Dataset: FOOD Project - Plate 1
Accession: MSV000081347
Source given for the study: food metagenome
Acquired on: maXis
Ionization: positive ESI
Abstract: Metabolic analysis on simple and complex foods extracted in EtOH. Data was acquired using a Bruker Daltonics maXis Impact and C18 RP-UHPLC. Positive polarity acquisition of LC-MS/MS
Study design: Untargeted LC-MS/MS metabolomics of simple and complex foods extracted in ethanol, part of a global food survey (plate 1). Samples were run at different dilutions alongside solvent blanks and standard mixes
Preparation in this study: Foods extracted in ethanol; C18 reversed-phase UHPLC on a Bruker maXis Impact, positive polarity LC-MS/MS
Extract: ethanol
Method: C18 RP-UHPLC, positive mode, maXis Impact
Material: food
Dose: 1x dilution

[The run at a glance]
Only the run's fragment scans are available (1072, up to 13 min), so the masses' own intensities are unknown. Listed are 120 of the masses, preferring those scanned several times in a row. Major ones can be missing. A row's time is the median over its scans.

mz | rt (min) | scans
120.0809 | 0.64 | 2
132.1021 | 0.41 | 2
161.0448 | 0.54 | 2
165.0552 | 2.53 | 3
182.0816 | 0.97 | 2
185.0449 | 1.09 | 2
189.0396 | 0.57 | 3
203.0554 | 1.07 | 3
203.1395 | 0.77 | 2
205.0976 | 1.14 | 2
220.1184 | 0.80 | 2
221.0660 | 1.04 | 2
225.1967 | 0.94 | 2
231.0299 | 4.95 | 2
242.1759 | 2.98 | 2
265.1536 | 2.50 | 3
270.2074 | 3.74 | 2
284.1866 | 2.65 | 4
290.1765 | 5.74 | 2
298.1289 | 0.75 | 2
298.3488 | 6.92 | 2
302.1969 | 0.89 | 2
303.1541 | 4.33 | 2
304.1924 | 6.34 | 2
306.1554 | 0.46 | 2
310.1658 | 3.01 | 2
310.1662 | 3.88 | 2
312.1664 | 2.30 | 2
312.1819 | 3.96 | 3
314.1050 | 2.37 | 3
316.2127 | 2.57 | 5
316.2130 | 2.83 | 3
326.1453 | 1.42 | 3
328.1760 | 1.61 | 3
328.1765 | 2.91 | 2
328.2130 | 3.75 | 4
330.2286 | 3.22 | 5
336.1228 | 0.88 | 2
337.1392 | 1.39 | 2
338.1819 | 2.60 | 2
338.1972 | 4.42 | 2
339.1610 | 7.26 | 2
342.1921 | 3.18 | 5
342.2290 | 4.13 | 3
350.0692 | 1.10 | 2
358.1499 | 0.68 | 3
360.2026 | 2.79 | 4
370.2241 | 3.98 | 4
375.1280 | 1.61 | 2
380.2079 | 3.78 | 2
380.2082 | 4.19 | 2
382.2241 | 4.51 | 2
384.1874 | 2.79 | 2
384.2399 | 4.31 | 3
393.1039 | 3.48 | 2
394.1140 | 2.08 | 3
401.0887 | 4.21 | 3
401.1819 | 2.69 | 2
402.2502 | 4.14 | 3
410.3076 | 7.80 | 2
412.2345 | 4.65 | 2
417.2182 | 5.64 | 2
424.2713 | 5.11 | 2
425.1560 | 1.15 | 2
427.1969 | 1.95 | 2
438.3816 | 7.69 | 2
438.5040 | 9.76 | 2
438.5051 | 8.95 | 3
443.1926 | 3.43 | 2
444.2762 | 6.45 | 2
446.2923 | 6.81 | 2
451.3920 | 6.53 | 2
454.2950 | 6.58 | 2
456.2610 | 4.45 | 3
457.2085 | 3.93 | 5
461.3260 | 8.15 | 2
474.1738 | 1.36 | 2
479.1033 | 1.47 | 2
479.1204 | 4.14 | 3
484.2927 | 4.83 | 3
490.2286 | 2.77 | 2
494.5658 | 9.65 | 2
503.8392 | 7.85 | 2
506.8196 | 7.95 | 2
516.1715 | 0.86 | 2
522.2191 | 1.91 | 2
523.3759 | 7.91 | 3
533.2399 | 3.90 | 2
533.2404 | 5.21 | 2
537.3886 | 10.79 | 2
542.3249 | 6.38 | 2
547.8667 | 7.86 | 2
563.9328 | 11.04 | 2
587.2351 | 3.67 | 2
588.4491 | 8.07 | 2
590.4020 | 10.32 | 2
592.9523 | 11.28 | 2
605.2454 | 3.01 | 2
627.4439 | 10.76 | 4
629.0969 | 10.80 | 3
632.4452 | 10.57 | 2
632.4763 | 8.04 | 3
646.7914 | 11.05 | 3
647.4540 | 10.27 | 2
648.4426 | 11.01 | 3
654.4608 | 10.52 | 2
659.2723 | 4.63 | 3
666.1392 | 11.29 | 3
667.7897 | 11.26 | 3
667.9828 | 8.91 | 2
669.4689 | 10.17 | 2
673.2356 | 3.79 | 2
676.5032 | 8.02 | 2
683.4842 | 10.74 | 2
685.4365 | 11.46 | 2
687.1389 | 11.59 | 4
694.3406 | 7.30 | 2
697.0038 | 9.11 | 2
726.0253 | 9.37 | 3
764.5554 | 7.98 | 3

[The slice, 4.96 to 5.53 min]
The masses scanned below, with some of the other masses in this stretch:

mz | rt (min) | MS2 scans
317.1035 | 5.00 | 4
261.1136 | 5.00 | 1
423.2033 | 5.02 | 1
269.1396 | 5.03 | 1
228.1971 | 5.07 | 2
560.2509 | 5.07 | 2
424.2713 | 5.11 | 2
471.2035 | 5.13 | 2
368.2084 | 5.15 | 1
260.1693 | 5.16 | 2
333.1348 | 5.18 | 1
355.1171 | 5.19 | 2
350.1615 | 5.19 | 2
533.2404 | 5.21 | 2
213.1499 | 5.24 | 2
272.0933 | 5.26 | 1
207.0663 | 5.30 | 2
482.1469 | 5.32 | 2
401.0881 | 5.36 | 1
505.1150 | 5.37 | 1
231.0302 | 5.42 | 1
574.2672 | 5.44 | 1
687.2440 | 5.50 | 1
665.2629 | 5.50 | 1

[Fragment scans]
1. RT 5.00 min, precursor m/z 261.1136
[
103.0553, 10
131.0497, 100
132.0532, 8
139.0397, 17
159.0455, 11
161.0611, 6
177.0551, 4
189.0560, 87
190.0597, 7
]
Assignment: Ion C15H17O4+, likely [M+H]+ of C15H16O4; structure open. Estimated probability 0.73.
Ranked candidates: Meranzin, COc1ccc2ccc(=O)oc2c1CC(O)C(C)(C)O as [M+H-H2O]+ 0.13 | Isomeranzin, COc1ccc2ccc(=O)oc2c1CC(=O)C(C)C as [M+H]+ 0.09 | Meranzin, COc1ccc2ccc(=O)oc2c1CC1OC1(C)C as [M+H]+ 0.08 | not listed 0.70
Peak assignments: 189.0560 = C11H9O3+ (C4H8O lost) | 177.0551 = C10H9O3+ (C5H8O lost) | 161.0611 = C10H9O2+ | 159.0455 = C10H7O2+ | 139.0397 = C7H7O3+ | 131.0497 = C9H7O+ | 103.0553 = C8H7+

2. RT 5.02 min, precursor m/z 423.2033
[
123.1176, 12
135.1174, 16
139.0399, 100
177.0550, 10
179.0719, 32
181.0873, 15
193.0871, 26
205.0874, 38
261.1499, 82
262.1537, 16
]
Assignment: Ion formula C22H31O8+; adduct and structure open. Estimated probability 0.97.
Peak assignments: 261.1499 = C16H21O3+ | 205.0874 = C12H13O3+ | 193.0871 = C11H13O3+ | 181.0873 = C10H13O3+ | 179.0719 = C10H11O3+ | 177.0550 = C10H9O3+ | 139.0399 = C7H7O3+ | 135.1174 = C10H15+ | 123.1176 = C9H15+

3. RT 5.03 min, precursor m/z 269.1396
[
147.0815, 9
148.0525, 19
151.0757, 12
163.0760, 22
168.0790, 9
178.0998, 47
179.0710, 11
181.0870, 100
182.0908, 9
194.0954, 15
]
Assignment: [M+H]+ of C14H20O5; best candidate, uncertain: 3-(3,4,5-trimethoxyphenyl)propyl acetate, COc1cc(CCCOC(C)=O)cc(OC)c1OC. Estimated probability 0.61.
Ranked candidates for C14H20O5 [M+H]+: 3-(3,4,5-trimethoxyphenyl)propyl acetate, COc1cc(CCCOC(C)=O)cc(OC)c1OC 0.61 | CCC(OC(C)=O)c1cc(OC)c(OC)c(OC)c1 0.03 | not listed 0.36
Peak assignments: 194.0954 = C11H14O3+• | 181.0870 = C10H13O3+ (C4H8O2 lost) | 179.0710 = C10H11O3+ (C4H10O2 lost) | 178.0998 = C11H14O2+• | 163.0760 = C10H11O2+ | 151.0757 = C9H11O2+ | 148.0525 = C9H8O2+• | 147.0815 = C10H11O+

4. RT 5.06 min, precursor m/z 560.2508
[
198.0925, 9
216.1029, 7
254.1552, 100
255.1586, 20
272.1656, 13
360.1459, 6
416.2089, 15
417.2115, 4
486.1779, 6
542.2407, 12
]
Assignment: Neutral losses: H2O to 542.2407. Ranked ion formulas (unconfirmed): C27H39NNaO10+, score 0.48. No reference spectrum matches.

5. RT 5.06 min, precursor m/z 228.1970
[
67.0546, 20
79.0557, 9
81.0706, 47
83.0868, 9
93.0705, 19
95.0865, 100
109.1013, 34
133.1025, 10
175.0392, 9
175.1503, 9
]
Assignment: Ion formula C13H26NO2+; adduct and structure open. Estimated probability 1.00.
Peak assignments: 133.1025 = C10H13+ | 109.1013 = C8H13+ | 95.0865 = C7H11+ | 93.0705 = C7H9+ | 83.0868 = C6H11+ | 81.0706 = C6H9+ | 79.0557 = C6H7+ | 67.0546 = C5H7+

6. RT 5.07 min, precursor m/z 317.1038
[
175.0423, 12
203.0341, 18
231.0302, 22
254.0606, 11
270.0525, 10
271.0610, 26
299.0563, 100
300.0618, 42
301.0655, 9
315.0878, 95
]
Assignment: Ion C17H17O6+, likely [M+H]+ of C17H16O6; structure open.

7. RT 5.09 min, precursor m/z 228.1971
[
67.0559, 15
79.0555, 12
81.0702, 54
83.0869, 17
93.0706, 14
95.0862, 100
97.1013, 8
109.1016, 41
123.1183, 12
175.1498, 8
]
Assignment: Ion formula C13H26NO2+; adduct and structure open. Estimated probability 1.00.
Peak assignments: 175.1498 = C13H19+ (2 H2O + NH3 lost) | 123.1183 = C9H15+ | 109.1016 = C8H13+ | 97.1013 = C7H13+ | 95.0862 = C7H11+ | 93.0706 = C7H9+ | 83.0869 = C6H11+ | 81.0702 = C6H9+ | 79.0555 = C6H7+

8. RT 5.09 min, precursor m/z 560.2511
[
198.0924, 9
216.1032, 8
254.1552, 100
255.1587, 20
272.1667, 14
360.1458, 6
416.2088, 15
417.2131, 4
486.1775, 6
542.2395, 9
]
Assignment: Ranked ion formulas (unconfirmed): C27H39NNaO10+, score 0.18. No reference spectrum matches.

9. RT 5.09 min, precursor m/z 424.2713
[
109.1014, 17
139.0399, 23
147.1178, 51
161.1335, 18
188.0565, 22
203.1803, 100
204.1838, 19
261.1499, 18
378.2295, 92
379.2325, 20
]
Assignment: Ion C23H38NO6+, likely [M+H]+ of C23H37NO6; structure open. Estimated probability 0.70.
Peak assignments: 378.2295 = C21H32NO5+ (C2H6O lost) | 261.1499 = C16H21O3+ | 203.1803 = C15H23+ | 188.0565 = C7H10NO5+ | 161.1335 = C12H17+ | 147.1178 = C11H15+ | 139.0399 = C7H7O3+ | 109.1014 = C8H13+

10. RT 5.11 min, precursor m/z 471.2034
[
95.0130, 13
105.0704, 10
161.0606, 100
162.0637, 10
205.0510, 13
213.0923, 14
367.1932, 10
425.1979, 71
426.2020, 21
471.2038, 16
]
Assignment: [M+H]+ of C26H30O8. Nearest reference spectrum Limonin, CC1(C)OC2CC(=O)OCC23C1CC(=O)C1(C)C3CCC2(C)C(c3ccoc3)OC(=O)C3OC321; the fit is partial, so an isomer is as likely.
Peak assignments: 471.2038 = C26H31O8+ (precursor) | 425.1979 = C25H29O6+ (CH2O2 lost) | 367.1932 = C23H27O4+ | 213.0923 = C14H13O2+ | 205.0510 = C11H9O4+ | 161.0606 = C10H9O2+ | 105.0704 = C8H9+ | 95.0130 = C5H3O2+

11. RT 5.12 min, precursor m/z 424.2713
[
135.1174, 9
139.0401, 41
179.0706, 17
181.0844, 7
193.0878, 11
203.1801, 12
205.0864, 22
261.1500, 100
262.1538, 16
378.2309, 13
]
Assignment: Best ion formula, uncertain: C23H38NO6+. Estimated probability 0.77.
Peak assignments: 378.2309 = C21H32NO5+ (C2H6O lost) | 261.1500 = C16H21O3+ | 205.0864 = C12H13O3+ | 203.1801 = C15H23+ | 193.0878 = C11H13O3+ | 179.0706 = C10H11O3+ | 139.0401 = C7H7O3+ | 135.1174 = C10H15+

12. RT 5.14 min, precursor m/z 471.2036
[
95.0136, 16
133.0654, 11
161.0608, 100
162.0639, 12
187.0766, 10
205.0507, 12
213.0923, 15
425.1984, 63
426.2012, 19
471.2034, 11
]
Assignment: [M+H]+ of C26H30O8. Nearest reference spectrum Limonin, CC1(C)OC2CC(=O)OCC23C1CC(=O)C1(C)C3CCC2(C)C(c3ccoc3)OC(=O)C3OC321; the fit is partial, so an isomer is as likely.
Peak assignments: 471.2034 = C26H31O8+ (precursor) | 425.1984 = C25H29O6+ (CH2O2 lost) | 213.0923 = C14H13O2+ | 205.0507 = C11H9O4+ | 187.0766 = C12H11O2+ | 161.0608 = C10H9O2+ | 133.0654 = C9H9O+ | 95.0136 = C5H3O2+

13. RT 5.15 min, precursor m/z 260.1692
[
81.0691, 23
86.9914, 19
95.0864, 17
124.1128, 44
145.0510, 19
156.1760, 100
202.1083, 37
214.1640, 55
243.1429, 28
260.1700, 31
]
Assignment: Level 4: C13H25NO2S | [M+H]+.
Peak assignments: 260.1700 = C13H26NO2S+ (precursor) | 243.1429 = C13H23O2S+ (NH3 lost) | 214.1640 = C12H24NS+ (CH2O2 lost) | 156.1760 = C10H22N+ | 124.1128 = C8H14N+ | 95.0864 = C7H11+ | 86.9914 = C3H3OS+ | 81.0691 = C6H9+

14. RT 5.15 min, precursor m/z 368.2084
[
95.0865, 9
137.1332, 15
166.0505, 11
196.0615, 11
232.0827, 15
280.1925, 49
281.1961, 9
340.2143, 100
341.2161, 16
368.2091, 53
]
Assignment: Best ion formula, uncertain: C19H30NO6+. Estimated probability 0.86.
Peak assignments: 368.2091 = C19H30NO6+ (precursor) | 340.2143 = C18H30NO5+ (CO lost) | 280.1925 = C16H26NO3+ (C3H4O3 lost) | 232.0827 = C9H14NO6+ | 196.0615 = C9H10NO4+ | 166.0505 = C8H8NO3+ | 137.1332 = C10H17+ | 95.0865 = C7H11+

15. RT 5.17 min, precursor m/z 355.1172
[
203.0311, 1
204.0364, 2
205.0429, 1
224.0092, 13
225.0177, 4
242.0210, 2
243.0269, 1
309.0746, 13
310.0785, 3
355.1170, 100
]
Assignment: [M+Na]+ of C18H20O6; best candidate, uncertain: CCOC(C)(C)C(O)COc1c2occc2cc2ccc(=O)oc12. Estimated probability 0.62.
Ranked candidates for C18H20O6 [M+Na]+: CCOC(C)(C)C(O)COc1c2occc2cc2ccc(=O)oc12 0.62 | not listed 0.38
Peak assignments: 355.1170 = C18H20NaO6+ (precursor) | 309.0746 = C16H14NaO5+ (C2H6O lost) | 243.0269 = C11H8NaO5+ | 242.0210 = C11H7NaO5+• | 225.0177 = C11H6NaO4+ | 203.0311 = C9H8NaO4+

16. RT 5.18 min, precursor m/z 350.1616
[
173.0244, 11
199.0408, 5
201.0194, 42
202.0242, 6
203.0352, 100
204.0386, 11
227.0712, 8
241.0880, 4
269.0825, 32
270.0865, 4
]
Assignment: Comes out with scan 15, and the two masses fit one molecule, C18H20O6, as [M+Na]+ there and [M+NH4]+ here. [M+NH4]+ of C18H20O6; best candidate, uncertain: CCOC(C)(C)C(O)COc1c2occc2cc2ccc(=O)oc12. Estimated probability 0.57.
Ranked candidates for C18H20O6 [M+NH4]+: CCOC(C)(C)C(O)COc1c2occc2cc2ccc(=O)oc12 0.57 | not listed 0.43
Peak assignments: 269.0825 = C16H13O4+ | 241.0880 = C15H13O3+ | 203.0352 = C11H7O4+

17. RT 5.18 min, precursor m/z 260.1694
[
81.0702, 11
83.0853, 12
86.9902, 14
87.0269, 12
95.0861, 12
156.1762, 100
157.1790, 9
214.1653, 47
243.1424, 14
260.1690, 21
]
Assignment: [M+H]+ of C13H25NO2S; best candidate, uncertain: 2-nonyl-1,3-thiazolidine-4-carboxylic acid, CCCCCCCCCC1NC(C(=O)O)CS1. Estimated probability 0.55.
Ranked candidates for C13H25NO2S [M+H]+: 2-nonyl-1,3-thiazolidine-4-carboxylic acid, CCCCCCCCCC1NC(C(=O)O)CS1 0.55 | not listed 0.45
Peak assignments: 260.1690 = C13H26NO2S+ (precursor) | 243.1424 = C13H23O2S+ (NH3 lost) | 156.1762 = C10H22N+ | 95.0861 = C7H11+ | 87.0269 = C4H7S+ | 86.9902 = C3H3OS+ | 83.0853 = C6H11+ | 81.0702 = C6H9+

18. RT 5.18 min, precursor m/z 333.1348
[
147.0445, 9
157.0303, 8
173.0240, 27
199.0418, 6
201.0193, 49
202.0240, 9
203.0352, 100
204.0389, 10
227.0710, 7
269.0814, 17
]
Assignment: Elutes with scan 15, and the two masses fit one molecule, C18H20O6, as [M+Na]+ there and [M+H]+ here. [M+H]+ of C18H20O6, probably CCOC(C)(C)C(O)COc1c2occc2cc2ccc(=O)oc12. Estimated probability 0.71. Likely class: Coumarins and derivatives.
Ranked candidates for C18H20O6 [M+H]+: CCOC(C)(C)C(O)COc1c2occc2cc2ccc(=O)oc12 0.71 | CCOC(COc1c2occc2cc2ccc(=O)oc12)C(C)(C)O (in silico) 0.03 | not listed 0.26
Peak assignments: 269.0814 = C16H13O4+ | 227.0710 = C14H11O3+ | 203.0352 = C11H7O4+ from *Oc1c2occc2cc2ccc(=O)oc12 | 147.0445 = C9H7O2+

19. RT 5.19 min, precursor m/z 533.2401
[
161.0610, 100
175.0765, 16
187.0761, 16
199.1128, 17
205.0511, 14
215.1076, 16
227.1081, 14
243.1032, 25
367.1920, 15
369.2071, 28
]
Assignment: Tentatively Nomilinic acid, CC(=O)OC(CC(=O)O)C1(C)C(C(C)(C)O)CC(=O)C2(C)C1CCC1(C)C(c3ccoc3)OC(=O)C3OC312 or a related isomer (C28H36O10, [M+H]+). Estimated probability 0.51.
Ranked candidates for C28H36O10 [M+H]+: Nomilinic acid, CC(=O)OC(CC(=O)O)C1(C)C(C(C)(C)O)CC(=O)C2(C)C1CCC1(C)C(c3ccoc3)OC(=O)C3OC312 0.30 | CC(=O)OC(C)(C)C1C(=O)CC2(C)C(CCC3(C)C(c4ccoc4)OC(=O)C4OC432)C1(C)C(O)CC(=O)O 0.06 | CC(=O)OC1CC2C(C)(C)OC(=O)CC(O)C2(C)C2C(O)CC3(C)C(c4ccoc4)OC(=O)C4OC43C12C 0.05 | not listed 0.59
Peak assignments: 369.2071 = C23H29O4+ | 367.1920 = C23H27O4+ | 243.1032 = C15H15O3+ | 227.1081 = C15H15O2+ | 215.1076 = C14H15O2+ | 205.0511 = C11H9O4+ | 199.1128 = C14H15O+ | 187.0761 = C12H11O2+ | 175.0765 = C11H11O2+ | 161.0610 = C10H9O2+

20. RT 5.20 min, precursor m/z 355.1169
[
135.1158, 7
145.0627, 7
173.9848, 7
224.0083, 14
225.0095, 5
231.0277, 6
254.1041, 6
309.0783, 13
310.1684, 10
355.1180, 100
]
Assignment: Comes out with scan 18, and together they fit one molecule, C18H20O6, as [M+H]+ there and [M+Na]+ here. The ion is then C18H20NaO6+.

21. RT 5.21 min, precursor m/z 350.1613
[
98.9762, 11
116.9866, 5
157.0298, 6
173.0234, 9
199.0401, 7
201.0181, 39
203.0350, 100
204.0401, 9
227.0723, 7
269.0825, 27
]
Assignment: Appears at about the same time as scan 18, and the two masses fit one molecule, C18H20O6, as [M+H]+ there and [M+NH4]+ here. [M+NH4]+ of C18H20O6; best candidate, uncertain: CCOC(C)(C)C(O)COc1c2occc2cc2ccc(=O)oc12. Estimated probability 0.55.
Ranked candidates for C18H20O6 [M+NH4]+: CCOC(C)(C)C(O)COc1c2occc2cc2ccc(=O)oc12 0.55 | not listed 0.45
Peak assignments: 269.0825 = C16H13O4+ | 203.0350 = C11H7O4+

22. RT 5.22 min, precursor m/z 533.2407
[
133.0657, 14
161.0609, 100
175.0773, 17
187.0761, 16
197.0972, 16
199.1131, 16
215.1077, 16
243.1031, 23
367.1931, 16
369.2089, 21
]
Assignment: Tentatively Nomilinic acid, CC(=O)OC(CC(=O)O)C1(C)C(C(C)(C)O)CC(=O)C2(C)C1CCC1(C)C(c3ccoc3)OC(=O)C3OC312 or a related isomer (C28H36O10, [M+H]+). Estimated probability 0.51.
Ranked candidates for C28H36O10 [M+H]+: Nomilinic acid, CC(=O)OC(CC(=O)O)C1(C)C(C(C)(C)O)CC(=O)C2(C)C1CCC1(C)C(c3ccoc3)OC(=O)C3OC312 0.30 | CC(=O)OC(C)(C)C1C(=O)CC2(C)C(CCC3(C)C(c4ccoc4)OC(=O)C4OC432)C1(C)C(O)CC(=O)O 0.06 | CC(=O)OC1CC2C(C)(C)OC(=O)CC(O)C2(C)C2C(O)CC3(C)C(c4ccoc4)OC(=O)C4OC43C12C 0.05 | not listed 0.59
Peak assignments: 369.2089 = C23H29O4+ | 367.1931 = C23H27O4+ | 243.1031 = C15H15O3+ | 215.1077 = C14H15O2+ | 199.1131 = C14H15O+ | 197.0972 = C14H13O+ | 187.0761 = C12H11O2+ | 175.0773 = C11H11O2+ | 161.0609 = C10H9O2+ | 133.0657 = C9H9O+

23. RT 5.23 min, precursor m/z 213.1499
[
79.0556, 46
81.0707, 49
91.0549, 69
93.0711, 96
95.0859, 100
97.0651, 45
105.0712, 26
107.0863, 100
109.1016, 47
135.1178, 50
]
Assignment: Ion C12H21O3+, likely [M+H]+ of C12H20O3; structure open. Estimated probability 0.91.
Peak assignments: 135.1178 = C10H15+ (C2H6O3 lost) | 109.1016 = C8H13+ | 107.0863 = C8H11+ | 105.0712 = C8H9+ | 97.0651 = C6H9O+ | 95.0859 = C7H11+ | 93.0711 = C7H9+ | 91.0549 = C7H7+ | 81.0707 = C6H9+ | 79.0556 = C6H7+

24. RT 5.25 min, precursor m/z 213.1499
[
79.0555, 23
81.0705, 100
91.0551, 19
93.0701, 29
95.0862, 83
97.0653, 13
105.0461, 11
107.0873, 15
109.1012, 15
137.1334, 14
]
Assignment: Ion C12H21O3+, likely [M+H]+ of C12H20O3; structure open. Estimated probability 0.90.
Peak assignments: 137.1334 = C10H17+ (C2H4O3 lost) | 109.1012 = C8H13+ | 97.0653 = C6H9O+ | 95.0862 = C7H11+ | 93.0701 = C7H9+ | 91.0551 = C7H7+ | 81.0705 = C6H9+ | 79.0555 = C6H7+

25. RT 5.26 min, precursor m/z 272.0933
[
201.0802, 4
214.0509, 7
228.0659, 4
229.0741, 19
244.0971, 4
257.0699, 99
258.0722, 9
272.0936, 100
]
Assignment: Ion C15H14NO4+, likely [M+H]+ of C15H13NO4; structure open. Estimated probability 0.97.
Peak assignments: 272.0936 = C15H14NO4+ (precursor) | 257.0699 = C14H11NO4+• | 244.0971 = C14H14NO3+ (CO lost) | 229.0741 = C13H11NO3+• | 214.0509 = C12H8NO3+ (C3H6O lost)

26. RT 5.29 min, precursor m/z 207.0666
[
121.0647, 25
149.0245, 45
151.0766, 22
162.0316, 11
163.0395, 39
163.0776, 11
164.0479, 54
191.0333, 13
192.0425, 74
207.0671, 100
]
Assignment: Putatively Citropten (C11H10O4, [M+H]+): o1c(=O)ccc2c(OC)cc(OC)cc12.
Peak assignments: 207.0671 = C11H11O4+ (precursor) | 192.0425 = C10H8O4+• | 191.0333 = C10H7O4+ (CH4 lost) | 164.0479 = C9H8O3+• | 163.0395 = C9H7O3+ (C2H4O lost) | 162.0316 = C9H6O3+• | 151.0766 = C9H11O2+ (C2O2 lost) | 149.0245 = C8H5O3+ (C3H6O lost) | 121.0647 = C8H9O+ (C3H2O3 lost)

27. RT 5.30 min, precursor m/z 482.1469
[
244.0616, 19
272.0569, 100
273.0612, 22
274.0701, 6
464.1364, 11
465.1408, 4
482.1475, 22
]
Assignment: Ion C25H24NO9+, likely [M+H]+ of C25H23NO9; structure open. Estimated probability 0.97. Likely class: Benzodioxanes.
Peak assignments: 482.1475 = C25H24NO9+ (precursor) | 464.1364 = C25H22NO8+ (H2O lost) | 272.0569 = C14H10NO5+ | 244.0616 = C13H10NO4+

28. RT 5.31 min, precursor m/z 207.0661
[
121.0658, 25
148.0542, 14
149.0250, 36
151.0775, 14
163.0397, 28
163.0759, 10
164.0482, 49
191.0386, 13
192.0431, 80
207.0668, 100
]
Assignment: Putatively Citropten (C11H10O4, [M+H]+): COc1cc(OC)c2ccc(=O)oc2c1.
Peak assignments: 207.0668 = C11H11O4+ (precursor) | 192.0431 = C10H8O4+• | 164.0482 = C9H8O3+• | 163.0759 = C10H11O2+ (CO2 lost) | 163.0397 = C9H7O3+ (C2H4O lost) | 149.0250 = C8H5O3+ (C3H6O lost) | 121.0658 = C8H9O+ (C3H2O3 lost)

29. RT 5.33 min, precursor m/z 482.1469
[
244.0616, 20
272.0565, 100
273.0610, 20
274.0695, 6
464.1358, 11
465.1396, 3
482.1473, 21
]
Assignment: Ion C25H24NO9+, likely [M+H]+ of C25H23NO9; structure open. Estimated probability 0.97.
Peak assignments: 482.1473 = C25H24NO9+ (precursor) | 464.1358 = C25H22NO8+ (H2O lost) | 272.0565 = C14H10NO5+ | 244.0616 = C13H10NO4+

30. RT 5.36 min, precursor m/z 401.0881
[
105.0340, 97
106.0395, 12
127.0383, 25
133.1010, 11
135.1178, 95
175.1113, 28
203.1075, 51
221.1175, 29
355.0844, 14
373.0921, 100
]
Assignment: Neutral losses: CO to 373.0921, CH2O2 to 355.0844. By mass alone: 135.1178 C10H15+. No confident formula. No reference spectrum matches.

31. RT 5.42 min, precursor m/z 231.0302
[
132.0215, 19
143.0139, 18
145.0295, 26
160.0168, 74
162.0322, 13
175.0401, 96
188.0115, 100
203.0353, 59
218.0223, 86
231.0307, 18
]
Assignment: Ion formula C12H7O5+; adduct and structure open. Estimated probability 0.95.
Peak assignments: 231.0307 = C12H7O5+ (precursor) | 218.0223 = C11H6O5+• | 203.0353 = C11H7O4+ (CO lost) | 175.0401 = C10H7O3+ (C2O2 lost) | 162.0322 = C9H6O3+• | 145.0295 = C9H5O2+ (C3H2O3 lost)

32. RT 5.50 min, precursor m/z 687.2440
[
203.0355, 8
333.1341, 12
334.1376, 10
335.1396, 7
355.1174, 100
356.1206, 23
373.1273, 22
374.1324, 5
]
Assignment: Ion formula C36H40NaO12+; adduct and structure open. Estimated probability 0.94.
Peak assignments: 335.1396 = C23H20NaO+ | 203.0355 = C11H7O4+

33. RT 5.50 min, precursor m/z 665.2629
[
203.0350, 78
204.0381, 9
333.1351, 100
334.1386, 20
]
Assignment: Ion formula C36H41O12+; adduct and structure open. This ion alone may not settle the call. Estimated probability 0.92.
Peak assignments: 333.1351 = C18H21O6+ | 203.0350 = C11H7O4+

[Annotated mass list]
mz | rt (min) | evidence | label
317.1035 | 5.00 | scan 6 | probably C17H16O6 [M+H]+
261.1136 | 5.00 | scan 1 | probably C15H16O4 [M+H]+
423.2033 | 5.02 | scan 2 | C22H31O8+
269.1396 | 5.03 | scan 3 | tentatively 3-(3,4,5-trimethoxyphenyl)propyl acetate, C14H20O5 [M+H]+
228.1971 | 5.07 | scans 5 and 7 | C13H26NO2+
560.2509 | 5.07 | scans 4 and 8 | unknown
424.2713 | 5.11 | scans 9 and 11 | probably C23H37NO6 [M+H]+
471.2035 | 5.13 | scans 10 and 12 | tentatively Limonin or an isomer, C26H30O8 [M+H]+
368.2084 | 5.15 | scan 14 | tentatively C19H30NO6+
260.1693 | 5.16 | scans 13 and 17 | tentatively 2-nonyl-1,3-thiazolidine-4-carboxylic acid, C13H25NO2S [M+H]+
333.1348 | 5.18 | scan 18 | likely CCOC(C)(C)C(O)COc1c2occc2cc2ccc(=O)oc12, C18H20O6 [M+H]+
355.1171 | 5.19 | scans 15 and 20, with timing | probably [M+Na]+ of the molecule that gives 333.1348 (likely CCOC(C)(C)C(O)COc1c2occc2cc2ccc(=O)oc12)
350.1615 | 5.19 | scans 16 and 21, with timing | probably [M+NH4]+ of the molecule that gives 333.1348 (likely CCOC(C)(C)C(O)COc1c2occc2cc2ccc(=O)oc12)
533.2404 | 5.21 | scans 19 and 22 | tentatively Nomilinic acid or an isomer, C28H36O10 [M+H]+
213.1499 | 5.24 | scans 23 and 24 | probably C12H20O3 [M+H]+
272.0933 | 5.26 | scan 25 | probably C15H13NO4 [M+H]+
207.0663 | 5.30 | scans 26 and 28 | putatively Citropten, C11H10O4 [M+H]+
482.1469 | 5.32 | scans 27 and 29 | probably C25H23NO9 [M+H]+
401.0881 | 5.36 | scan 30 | unknown
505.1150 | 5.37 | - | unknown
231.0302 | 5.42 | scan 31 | C12H7O5+
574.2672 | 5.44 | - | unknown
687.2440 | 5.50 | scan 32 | C36H40NaO12+
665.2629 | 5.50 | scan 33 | probably C36H41O12+

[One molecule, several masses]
- At 5.18 min, 3 masses probably come from one molecule, likely CCOC(C)(C)C(O)COc1c2occc2cc2ccc(=O)oc12 (C18H20O6): 333.1348 [M+H]+, 355.1171 [M+Na]+ and 350.1615 [M+NH4]+.